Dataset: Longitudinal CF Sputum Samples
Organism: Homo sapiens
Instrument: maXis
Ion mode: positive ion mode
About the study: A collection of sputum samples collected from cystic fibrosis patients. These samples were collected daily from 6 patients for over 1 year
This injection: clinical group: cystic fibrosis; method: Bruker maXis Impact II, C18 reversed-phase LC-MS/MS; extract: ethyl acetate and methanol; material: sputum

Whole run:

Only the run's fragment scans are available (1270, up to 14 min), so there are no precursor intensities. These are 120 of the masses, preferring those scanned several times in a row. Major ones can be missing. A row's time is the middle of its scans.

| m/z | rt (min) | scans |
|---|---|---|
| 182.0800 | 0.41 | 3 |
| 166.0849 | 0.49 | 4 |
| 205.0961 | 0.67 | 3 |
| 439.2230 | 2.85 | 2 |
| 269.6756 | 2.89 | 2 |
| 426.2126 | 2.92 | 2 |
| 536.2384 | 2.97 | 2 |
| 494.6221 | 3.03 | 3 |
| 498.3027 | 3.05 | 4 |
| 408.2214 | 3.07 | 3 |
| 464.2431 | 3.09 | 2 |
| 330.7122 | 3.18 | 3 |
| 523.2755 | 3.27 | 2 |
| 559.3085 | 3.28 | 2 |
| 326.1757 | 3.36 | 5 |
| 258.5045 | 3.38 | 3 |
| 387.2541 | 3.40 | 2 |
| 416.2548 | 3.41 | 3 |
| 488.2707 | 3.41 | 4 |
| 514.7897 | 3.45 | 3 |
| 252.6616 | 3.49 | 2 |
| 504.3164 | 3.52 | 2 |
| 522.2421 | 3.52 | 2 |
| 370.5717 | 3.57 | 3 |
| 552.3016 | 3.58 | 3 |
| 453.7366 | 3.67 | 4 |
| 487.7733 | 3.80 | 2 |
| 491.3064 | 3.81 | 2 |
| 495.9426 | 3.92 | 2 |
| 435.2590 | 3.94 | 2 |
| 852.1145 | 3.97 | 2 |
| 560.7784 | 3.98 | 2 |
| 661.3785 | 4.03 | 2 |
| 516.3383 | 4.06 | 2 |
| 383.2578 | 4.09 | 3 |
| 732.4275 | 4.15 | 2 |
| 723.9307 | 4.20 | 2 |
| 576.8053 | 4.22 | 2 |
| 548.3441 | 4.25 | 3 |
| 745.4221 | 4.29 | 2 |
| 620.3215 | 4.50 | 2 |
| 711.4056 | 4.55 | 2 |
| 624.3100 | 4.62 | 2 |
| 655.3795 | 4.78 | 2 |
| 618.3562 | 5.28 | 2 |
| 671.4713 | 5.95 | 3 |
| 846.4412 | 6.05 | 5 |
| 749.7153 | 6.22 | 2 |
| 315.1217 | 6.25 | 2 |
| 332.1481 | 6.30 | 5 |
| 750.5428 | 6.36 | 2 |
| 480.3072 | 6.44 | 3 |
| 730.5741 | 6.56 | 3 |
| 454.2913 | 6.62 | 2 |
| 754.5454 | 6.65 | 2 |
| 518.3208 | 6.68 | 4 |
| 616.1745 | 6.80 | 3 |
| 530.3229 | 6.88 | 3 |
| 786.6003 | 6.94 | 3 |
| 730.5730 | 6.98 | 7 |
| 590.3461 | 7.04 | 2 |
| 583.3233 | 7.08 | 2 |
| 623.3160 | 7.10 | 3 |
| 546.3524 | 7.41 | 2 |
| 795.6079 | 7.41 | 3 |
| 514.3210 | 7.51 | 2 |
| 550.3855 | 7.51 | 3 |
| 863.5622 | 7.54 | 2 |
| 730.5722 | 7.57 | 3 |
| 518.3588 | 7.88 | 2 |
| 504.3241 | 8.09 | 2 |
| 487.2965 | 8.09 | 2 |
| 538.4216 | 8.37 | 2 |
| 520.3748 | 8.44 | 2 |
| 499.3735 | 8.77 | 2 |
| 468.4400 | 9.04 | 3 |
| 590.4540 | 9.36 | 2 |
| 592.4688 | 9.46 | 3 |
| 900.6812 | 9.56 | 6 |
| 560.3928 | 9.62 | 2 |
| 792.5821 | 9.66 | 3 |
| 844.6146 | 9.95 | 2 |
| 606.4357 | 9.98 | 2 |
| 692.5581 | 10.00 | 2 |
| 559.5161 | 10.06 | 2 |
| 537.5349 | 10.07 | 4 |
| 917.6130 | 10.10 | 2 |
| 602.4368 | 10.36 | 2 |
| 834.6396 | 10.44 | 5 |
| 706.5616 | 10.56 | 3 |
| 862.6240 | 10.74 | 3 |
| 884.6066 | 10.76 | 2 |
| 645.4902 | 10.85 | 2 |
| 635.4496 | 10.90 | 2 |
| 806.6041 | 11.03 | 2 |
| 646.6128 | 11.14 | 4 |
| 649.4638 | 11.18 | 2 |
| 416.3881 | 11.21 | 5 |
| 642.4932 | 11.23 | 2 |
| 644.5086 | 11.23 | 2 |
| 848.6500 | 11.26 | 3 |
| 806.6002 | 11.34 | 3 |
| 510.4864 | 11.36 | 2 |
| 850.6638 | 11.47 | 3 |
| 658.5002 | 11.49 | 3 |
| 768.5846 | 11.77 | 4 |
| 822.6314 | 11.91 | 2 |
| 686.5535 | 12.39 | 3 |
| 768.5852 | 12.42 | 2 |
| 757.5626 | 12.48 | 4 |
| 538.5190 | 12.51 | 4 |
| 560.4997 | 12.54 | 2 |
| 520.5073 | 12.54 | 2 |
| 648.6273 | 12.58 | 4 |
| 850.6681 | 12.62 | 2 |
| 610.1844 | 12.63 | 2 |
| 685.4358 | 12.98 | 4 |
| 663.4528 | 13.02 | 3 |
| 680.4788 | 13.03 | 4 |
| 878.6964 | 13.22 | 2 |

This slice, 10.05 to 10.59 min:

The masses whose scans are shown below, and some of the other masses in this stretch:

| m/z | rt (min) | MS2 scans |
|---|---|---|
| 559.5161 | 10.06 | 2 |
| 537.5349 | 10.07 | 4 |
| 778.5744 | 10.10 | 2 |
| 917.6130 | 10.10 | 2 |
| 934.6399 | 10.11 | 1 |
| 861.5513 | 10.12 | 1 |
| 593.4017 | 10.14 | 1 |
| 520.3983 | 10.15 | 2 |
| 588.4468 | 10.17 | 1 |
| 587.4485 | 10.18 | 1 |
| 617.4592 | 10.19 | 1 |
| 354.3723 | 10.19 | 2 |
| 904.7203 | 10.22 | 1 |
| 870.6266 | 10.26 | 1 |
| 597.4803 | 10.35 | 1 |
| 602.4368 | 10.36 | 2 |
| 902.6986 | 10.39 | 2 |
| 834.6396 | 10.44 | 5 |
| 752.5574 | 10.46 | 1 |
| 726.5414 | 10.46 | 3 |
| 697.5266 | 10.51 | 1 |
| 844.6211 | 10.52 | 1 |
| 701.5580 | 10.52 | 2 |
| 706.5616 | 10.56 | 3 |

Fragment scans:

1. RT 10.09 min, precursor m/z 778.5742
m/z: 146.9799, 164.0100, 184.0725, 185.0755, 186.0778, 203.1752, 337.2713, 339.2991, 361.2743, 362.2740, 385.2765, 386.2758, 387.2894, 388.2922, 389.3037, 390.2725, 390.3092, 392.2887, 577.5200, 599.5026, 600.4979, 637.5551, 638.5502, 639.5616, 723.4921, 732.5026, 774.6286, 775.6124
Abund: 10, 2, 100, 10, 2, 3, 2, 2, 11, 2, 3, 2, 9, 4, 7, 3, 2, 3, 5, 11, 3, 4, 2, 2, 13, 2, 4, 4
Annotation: C45H81NO7P+; most likely C45H80NO7P as [M+H]+. No structure assigned. Confidence 0.74.
Fragment ions:
  389.3037 C25H41O3+
  361.2743 C26H35N+•

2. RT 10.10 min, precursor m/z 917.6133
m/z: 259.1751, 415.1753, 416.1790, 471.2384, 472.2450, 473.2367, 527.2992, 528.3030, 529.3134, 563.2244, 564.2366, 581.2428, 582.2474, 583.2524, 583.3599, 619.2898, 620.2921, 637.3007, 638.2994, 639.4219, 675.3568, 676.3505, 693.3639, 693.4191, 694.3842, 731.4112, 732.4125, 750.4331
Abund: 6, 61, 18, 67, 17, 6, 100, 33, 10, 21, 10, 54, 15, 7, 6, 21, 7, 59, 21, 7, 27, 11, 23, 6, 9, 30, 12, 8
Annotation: Tentative composition C56H85O10+. This scan alone may not settle the call.

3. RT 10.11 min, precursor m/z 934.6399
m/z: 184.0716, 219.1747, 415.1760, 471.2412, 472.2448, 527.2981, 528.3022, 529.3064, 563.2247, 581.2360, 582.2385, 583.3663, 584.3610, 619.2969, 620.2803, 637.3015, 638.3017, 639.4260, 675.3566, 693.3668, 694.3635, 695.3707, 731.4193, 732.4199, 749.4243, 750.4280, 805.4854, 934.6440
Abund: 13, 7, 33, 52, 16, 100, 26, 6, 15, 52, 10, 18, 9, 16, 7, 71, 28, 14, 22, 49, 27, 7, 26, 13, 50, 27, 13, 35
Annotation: Tentative composition C56H88NO10+. This ion alone may not settle the call. Confidence 0.76.
Fragment ions:
  934.6440 C56H88NO10+ (precursor)
  805.4854 C48H69O10+ (C8H19N lost)
  750.4280 C44H62O10+•
  749.4243 C44H61O10+ (C12H27N lost)
  732.4199 C44H60O9+•
  694.3635 C40H54O10+•
  638.3017 C36H46O10+•
  583.3663 C31H53NO9+•
  581.2360 C32H37O10+
  527.2981 C31H43O7+
  471.2412 C23H37NO9+•
  415.1760 C26H25NO4+•

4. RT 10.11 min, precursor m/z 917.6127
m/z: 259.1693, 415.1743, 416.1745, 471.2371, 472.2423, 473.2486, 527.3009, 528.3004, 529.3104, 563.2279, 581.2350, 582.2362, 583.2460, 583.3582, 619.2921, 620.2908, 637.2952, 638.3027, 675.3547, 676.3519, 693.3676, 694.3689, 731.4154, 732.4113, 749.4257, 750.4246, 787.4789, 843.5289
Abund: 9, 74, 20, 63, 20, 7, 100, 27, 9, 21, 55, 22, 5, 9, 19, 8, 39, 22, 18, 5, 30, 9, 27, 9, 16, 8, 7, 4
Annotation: Tentative composition C56H85O10+.

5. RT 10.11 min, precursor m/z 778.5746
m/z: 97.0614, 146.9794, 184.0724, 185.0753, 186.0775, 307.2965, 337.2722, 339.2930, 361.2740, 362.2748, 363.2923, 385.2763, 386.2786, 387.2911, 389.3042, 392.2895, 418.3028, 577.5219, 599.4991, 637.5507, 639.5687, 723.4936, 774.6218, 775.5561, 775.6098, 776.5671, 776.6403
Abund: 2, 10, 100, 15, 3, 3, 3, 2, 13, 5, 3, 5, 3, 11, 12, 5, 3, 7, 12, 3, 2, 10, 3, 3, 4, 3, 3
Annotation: C45H81NO7P+; most likely C45H80NO7P as [M+H]+. No structure assigned. Confidence 0.93.
Fragment ions:
  599.4991 C39H67O4+ (C6H14NO3P lost)
  392.2895 C20H43NO4P+
  389.3042 C25H41O3+
  387.2911 C28H37N+•
  361.2740 C26H35N+•

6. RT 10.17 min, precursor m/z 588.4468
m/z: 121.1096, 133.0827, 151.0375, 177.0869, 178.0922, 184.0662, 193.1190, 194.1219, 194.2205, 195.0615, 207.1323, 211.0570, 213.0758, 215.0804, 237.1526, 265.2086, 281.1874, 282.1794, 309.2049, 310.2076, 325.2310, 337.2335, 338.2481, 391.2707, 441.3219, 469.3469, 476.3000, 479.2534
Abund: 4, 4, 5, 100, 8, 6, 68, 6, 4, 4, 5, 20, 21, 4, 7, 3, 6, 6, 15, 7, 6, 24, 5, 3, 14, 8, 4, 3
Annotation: Tentative composition C32H62NO8+. This scan alone may not settle the call. Some main peaks are unassigned, so the spectrum may be mixed.

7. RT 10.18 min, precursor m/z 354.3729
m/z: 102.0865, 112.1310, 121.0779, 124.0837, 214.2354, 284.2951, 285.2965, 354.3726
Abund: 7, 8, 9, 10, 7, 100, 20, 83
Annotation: Tentative composition C23H48NO+.

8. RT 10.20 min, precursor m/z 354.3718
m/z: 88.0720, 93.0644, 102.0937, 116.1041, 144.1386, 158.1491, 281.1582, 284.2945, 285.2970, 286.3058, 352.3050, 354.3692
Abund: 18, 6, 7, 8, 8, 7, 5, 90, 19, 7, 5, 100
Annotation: C23H48NO+; most likely C23H47NO as [M+H]+. No structure assigned. This scan alone may not settle the call. Confidence 0.82.
Fragment ions:
  354.3692 C23H48NO+ (precursor)
  284.2945 C18H38NO+ (C5H10 lost)

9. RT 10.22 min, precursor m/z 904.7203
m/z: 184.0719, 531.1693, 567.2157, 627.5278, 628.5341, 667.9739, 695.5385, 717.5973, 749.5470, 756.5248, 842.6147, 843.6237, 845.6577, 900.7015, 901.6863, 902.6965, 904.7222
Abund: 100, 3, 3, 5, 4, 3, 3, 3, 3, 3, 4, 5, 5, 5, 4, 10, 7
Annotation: C54H99NO7P+; most likely C54H98NO7P as [M+H]+. No structure assigned. Confidence 0.88.
Fragment ions:
  627.5278 C41H71O4+

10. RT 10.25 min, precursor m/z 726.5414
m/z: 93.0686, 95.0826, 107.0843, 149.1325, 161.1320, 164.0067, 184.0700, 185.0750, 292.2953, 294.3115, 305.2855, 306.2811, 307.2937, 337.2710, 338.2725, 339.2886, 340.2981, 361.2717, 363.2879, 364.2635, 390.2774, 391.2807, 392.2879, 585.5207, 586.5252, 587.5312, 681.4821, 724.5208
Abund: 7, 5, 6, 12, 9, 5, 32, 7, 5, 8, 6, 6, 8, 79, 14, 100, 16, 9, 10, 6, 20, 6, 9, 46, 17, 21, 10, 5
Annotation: Composition C41H77NO7P+; not identified further. Confidence 0.99.
Fragment ions:
  681.4821 C39H70O7P+ (C2H7N lost)
  585.5207 C39H69O3+ (C2H8NO4P lost)
  392.2879 C20H43NO4P+
  390.2774 C27H36NO+
  363.2879 C23H39O3+
  361.2717 C23H37O3+
  340.2981 C24H38N+
  339.2886 C21H39O3+
  337.2710 C21H37O3+
  161.1320 C12H17+
  107.0843 C8H11+
  93.0686 C7H9+

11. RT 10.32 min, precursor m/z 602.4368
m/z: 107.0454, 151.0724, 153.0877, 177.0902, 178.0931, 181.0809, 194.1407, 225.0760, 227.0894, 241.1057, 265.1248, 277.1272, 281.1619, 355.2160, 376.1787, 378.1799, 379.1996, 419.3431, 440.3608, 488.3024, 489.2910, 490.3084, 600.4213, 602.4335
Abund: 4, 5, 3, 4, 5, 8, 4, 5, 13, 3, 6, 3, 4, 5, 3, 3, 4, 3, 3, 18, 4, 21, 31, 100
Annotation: Tentative composition C34H61NNaO6+. This scan alone may not settle the call.

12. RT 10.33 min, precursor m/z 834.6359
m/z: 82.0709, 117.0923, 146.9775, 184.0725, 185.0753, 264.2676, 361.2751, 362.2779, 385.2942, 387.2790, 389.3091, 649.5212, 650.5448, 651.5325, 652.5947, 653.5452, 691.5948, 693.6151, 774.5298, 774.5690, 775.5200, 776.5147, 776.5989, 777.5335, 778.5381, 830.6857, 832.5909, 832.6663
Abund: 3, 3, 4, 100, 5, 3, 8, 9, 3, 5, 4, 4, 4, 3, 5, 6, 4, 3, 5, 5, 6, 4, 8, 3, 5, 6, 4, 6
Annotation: C49H89NO7P+; most likely C49H88NO7P as [M+H]+. No structure assigned. Confidence 0.75.
Fragment ions:
  362.2779 C19H41NO3P+

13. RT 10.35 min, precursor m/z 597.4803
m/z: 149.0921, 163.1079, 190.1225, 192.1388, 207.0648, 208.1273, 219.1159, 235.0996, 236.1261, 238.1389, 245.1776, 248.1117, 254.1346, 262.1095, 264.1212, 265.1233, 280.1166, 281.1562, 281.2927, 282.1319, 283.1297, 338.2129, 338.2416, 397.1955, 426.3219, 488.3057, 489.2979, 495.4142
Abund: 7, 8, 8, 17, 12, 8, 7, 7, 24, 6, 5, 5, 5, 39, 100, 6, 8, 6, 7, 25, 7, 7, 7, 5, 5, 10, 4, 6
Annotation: Tentative composition C34H65N2O6+. This ion alone may not settle the call. Confidence 0.66.
Fragment ions:
  495.4142 C29H55N2O4+ (C5H10O2 lost)
  283.1297 C18H19O3+
  282.1319 C14H20NO5+
  281.2927 C18H37N2+
  280.1166 C14H18NO5+
  264.1212 C14H18NO4+
  248.1117 C10H18NO6+
  236.1261 C13H18NO3+
  219.1159 C17H15+
  207.0648 C11H11O4+
  190.1225 C12H16NO+

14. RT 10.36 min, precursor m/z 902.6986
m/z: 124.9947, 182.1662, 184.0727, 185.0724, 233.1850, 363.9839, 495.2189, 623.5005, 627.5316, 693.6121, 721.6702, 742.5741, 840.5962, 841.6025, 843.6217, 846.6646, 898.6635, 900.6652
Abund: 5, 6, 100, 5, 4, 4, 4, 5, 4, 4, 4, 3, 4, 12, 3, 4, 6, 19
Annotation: Tentative composition C54H97NO7P+. Confidence 0.67.

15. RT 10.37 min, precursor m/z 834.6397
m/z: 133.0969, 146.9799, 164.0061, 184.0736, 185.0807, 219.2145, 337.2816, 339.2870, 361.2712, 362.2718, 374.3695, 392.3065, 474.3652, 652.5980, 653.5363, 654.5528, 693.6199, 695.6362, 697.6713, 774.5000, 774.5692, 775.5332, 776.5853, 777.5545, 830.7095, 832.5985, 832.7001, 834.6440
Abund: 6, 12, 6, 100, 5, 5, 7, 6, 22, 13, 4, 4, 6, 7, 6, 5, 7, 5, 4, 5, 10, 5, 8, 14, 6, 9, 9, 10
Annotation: Tentative composition C49H89NO7P+. This scan alone may not settle the call. Confidence 0.73.
Fragment ions:
  776.5853 C46H83NO6P+ (C3H6O lost)
  652.5980 C44H78NO2+ (C5H11O5P lost)
  474.3652 C26H53NO4P+
  361.2712 C23H37O3+
  339.2870 C21H39O3+
  185.0807 C9H13O4+

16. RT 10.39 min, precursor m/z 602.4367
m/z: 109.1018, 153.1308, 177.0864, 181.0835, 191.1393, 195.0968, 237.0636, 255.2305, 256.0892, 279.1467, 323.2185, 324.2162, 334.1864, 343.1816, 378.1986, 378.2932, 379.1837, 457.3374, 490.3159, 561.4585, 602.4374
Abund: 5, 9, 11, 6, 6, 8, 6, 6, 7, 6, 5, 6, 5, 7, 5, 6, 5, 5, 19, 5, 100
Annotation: Tentative composition C34H61NNaO6+. This scan alone may not settle the call.

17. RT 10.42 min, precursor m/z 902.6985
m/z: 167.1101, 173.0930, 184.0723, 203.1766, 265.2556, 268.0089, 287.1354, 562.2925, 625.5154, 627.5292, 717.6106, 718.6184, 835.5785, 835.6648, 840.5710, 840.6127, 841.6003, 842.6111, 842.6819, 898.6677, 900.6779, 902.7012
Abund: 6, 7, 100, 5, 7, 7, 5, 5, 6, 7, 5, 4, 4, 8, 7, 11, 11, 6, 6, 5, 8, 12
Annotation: Tentative composition C54H97NO7P+. Confidence 0.68.
Fragment ions:
  902.7012 C54H97NO7P+ (precursor)
  627.5292 C41H71O4+

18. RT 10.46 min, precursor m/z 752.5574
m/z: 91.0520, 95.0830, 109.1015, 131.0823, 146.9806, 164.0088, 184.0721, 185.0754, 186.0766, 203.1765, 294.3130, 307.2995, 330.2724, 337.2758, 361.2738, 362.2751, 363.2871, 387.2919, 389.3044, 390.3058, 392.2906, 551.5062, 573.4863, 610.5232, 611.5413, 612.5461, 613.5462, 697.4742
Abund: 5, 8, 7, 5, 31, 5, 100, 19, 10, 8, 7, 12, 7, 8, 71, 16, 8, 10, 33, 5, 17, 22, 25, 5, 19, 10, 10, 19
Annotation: Composition C43H79NO7P+; not identified further. Confidence 0.98. Class: Glycerophospholipids.
Fragment ions:
  612.5461 C37H75NO3P+ (C6H4O4 lost)
  389.3044 C25H41O3+
  363.2871 C23H39O3+
  294.3130 C20H40N+
  164.0088 C4H7NO4P+

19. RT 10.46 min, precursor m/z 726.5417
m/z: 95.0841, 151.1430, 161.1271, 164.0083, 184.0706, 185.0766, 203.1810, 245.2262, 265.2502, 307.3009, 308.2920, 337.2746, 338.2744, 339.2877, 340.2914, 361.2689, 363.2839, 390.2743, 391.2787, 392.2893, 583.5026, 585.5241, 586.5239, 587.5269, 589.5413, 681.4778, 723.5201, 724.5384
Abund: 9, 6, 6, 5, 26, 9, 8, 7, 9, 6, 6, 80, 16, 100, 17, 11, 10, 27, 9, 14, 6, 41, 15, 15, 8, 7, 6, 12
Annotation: Composition C41H77NO7P+; not identified further. Confidence 0.99. Class: Glycerophospholipids.
Fragment ions:
  681.4778 C39H70O7P+ (C2H7N lost)
  583.5026 C39H67O3+
  392.2893 C20H43NO4P+
  339.2877 C21H39O3+
  337.2746 C24H35N+•
  308.2920 C20H38NO+
  265.2502 C18H33O+
  245.2262 C18H29+
  95.0841 C7H11+

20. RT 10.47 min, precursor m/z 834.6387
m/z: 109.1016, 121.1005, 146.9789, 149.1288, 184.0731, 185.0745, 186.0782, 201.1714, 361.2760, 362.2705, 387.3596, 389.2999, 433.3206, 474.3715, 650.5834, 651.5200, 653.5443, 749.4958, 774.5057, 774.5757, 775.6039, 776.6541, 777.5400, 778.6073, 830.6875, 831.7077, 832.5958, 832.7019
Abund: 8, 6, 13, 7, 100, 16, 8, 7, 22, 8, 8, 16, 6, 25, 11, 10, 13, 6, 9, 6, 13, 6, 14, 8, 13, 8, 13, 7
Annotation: Tentative composition C49H89NO7P+.
Fragment ions:
  778.6073 C46H85NO6P+ (C3H4O lost)
  774.5757 C46H81NO6P+ (C3H8O lost)
  651.5200 C42H69NO4+•
  387.3596 C27H47O+
  361.2760 C26H35N+•
  121.1005 C9H13+

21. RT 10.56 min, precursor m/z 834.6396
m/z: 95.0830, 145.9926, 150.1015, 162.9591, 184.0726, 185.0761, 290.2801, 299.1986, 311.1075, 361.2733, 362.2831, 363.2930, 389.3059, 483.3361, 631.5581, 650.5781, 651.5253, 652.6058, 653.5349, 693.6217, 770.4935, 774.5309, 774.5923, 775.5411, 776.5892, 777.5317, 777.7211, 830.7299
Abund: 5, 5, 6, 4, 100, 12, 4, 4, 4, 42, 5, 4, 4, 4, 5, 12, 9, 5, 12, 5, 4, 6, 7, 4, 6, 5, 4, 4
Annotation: Tentative composition C49H89NO7P+. This scan alone may not settle the call. Confidence 0.74.
Fragment ions:
  776.5892 C46H83NO6P+ (C3H6O lost)
  651.5253 C36H76O7P+ (C13H13N lost)
  631.5581 C41H75O4+
  362.2831 C26H36N+

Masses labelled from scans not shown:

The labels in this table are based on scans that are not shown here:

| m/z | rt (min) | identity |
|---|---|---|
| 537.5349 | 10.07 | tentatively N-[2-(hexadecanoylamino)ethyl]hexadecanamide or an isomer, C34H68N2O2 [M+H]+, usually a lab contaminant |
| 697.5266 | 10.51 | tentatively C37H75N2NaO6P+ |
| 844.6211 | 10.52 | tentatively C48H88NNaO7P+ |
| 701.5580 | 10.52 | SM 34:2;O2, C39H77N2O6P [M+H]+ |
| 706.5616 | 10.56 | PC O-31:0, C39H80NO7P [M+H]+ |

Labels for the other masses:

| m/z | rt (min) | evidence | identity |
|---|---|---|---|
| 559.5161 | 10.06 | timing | probably [M+Na]+ of the molecule that gives 537.5349 (tentatively N-[2-(hexadecanoylamino)ethyl]hexadecanamide or an isomer), usually a lab contaminant |
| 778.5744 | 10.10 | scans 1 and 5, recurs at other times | probably C45H80NO7P [M+H]+ (perhaps background, or a peak's tail) |
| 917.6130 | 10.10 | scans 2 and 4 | tentatively C56H85O10+ |
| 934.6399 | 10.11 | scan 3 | tentatively C56H88NO10+ |
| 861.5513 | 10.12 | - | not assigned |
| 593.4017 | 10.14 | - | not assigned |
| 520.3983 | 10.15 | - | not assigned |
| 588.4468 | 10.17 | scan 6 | tentatively C32H62NO8+ (the spectrum may be mixed) |
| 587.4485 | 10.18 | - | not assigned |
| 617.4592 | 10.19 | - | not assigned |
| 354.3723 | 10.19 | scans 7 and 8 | probably C23H47NO [M+H]+ |
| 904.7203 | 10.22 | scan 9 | probably C54H98NO7P [M+H]+ |
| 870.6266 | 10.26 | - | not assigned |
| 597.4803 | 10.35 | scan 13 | tentatively C34H65N2O6+ |
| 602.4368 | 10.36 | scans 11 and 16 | tentatively C34H61NNaO6+ |
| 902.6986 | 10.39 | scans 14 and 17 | tentatively C54H97NO7P+ |
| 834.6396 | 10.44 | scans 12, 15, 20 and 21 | probably C49H88NO7P [M+H]+ |
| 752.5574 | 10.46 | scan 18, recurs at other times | C43H79NO7P+ (perhaps background, or a peak's tail) |
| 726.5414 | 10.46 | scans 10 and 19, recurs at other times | C41H77NO7P+ (perhaps background, or a peak's tail) |

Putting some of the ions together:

- At 10.07 min, 2 masses probably come from one molecule, tentatively N-[2-(hexadecanoylamino)ethyl]hexadecanamide or an isomer (C34H68N2O2), usually a lab contaminant: 537.5349 [M+H]+ and 559.5161 [M+Na]+.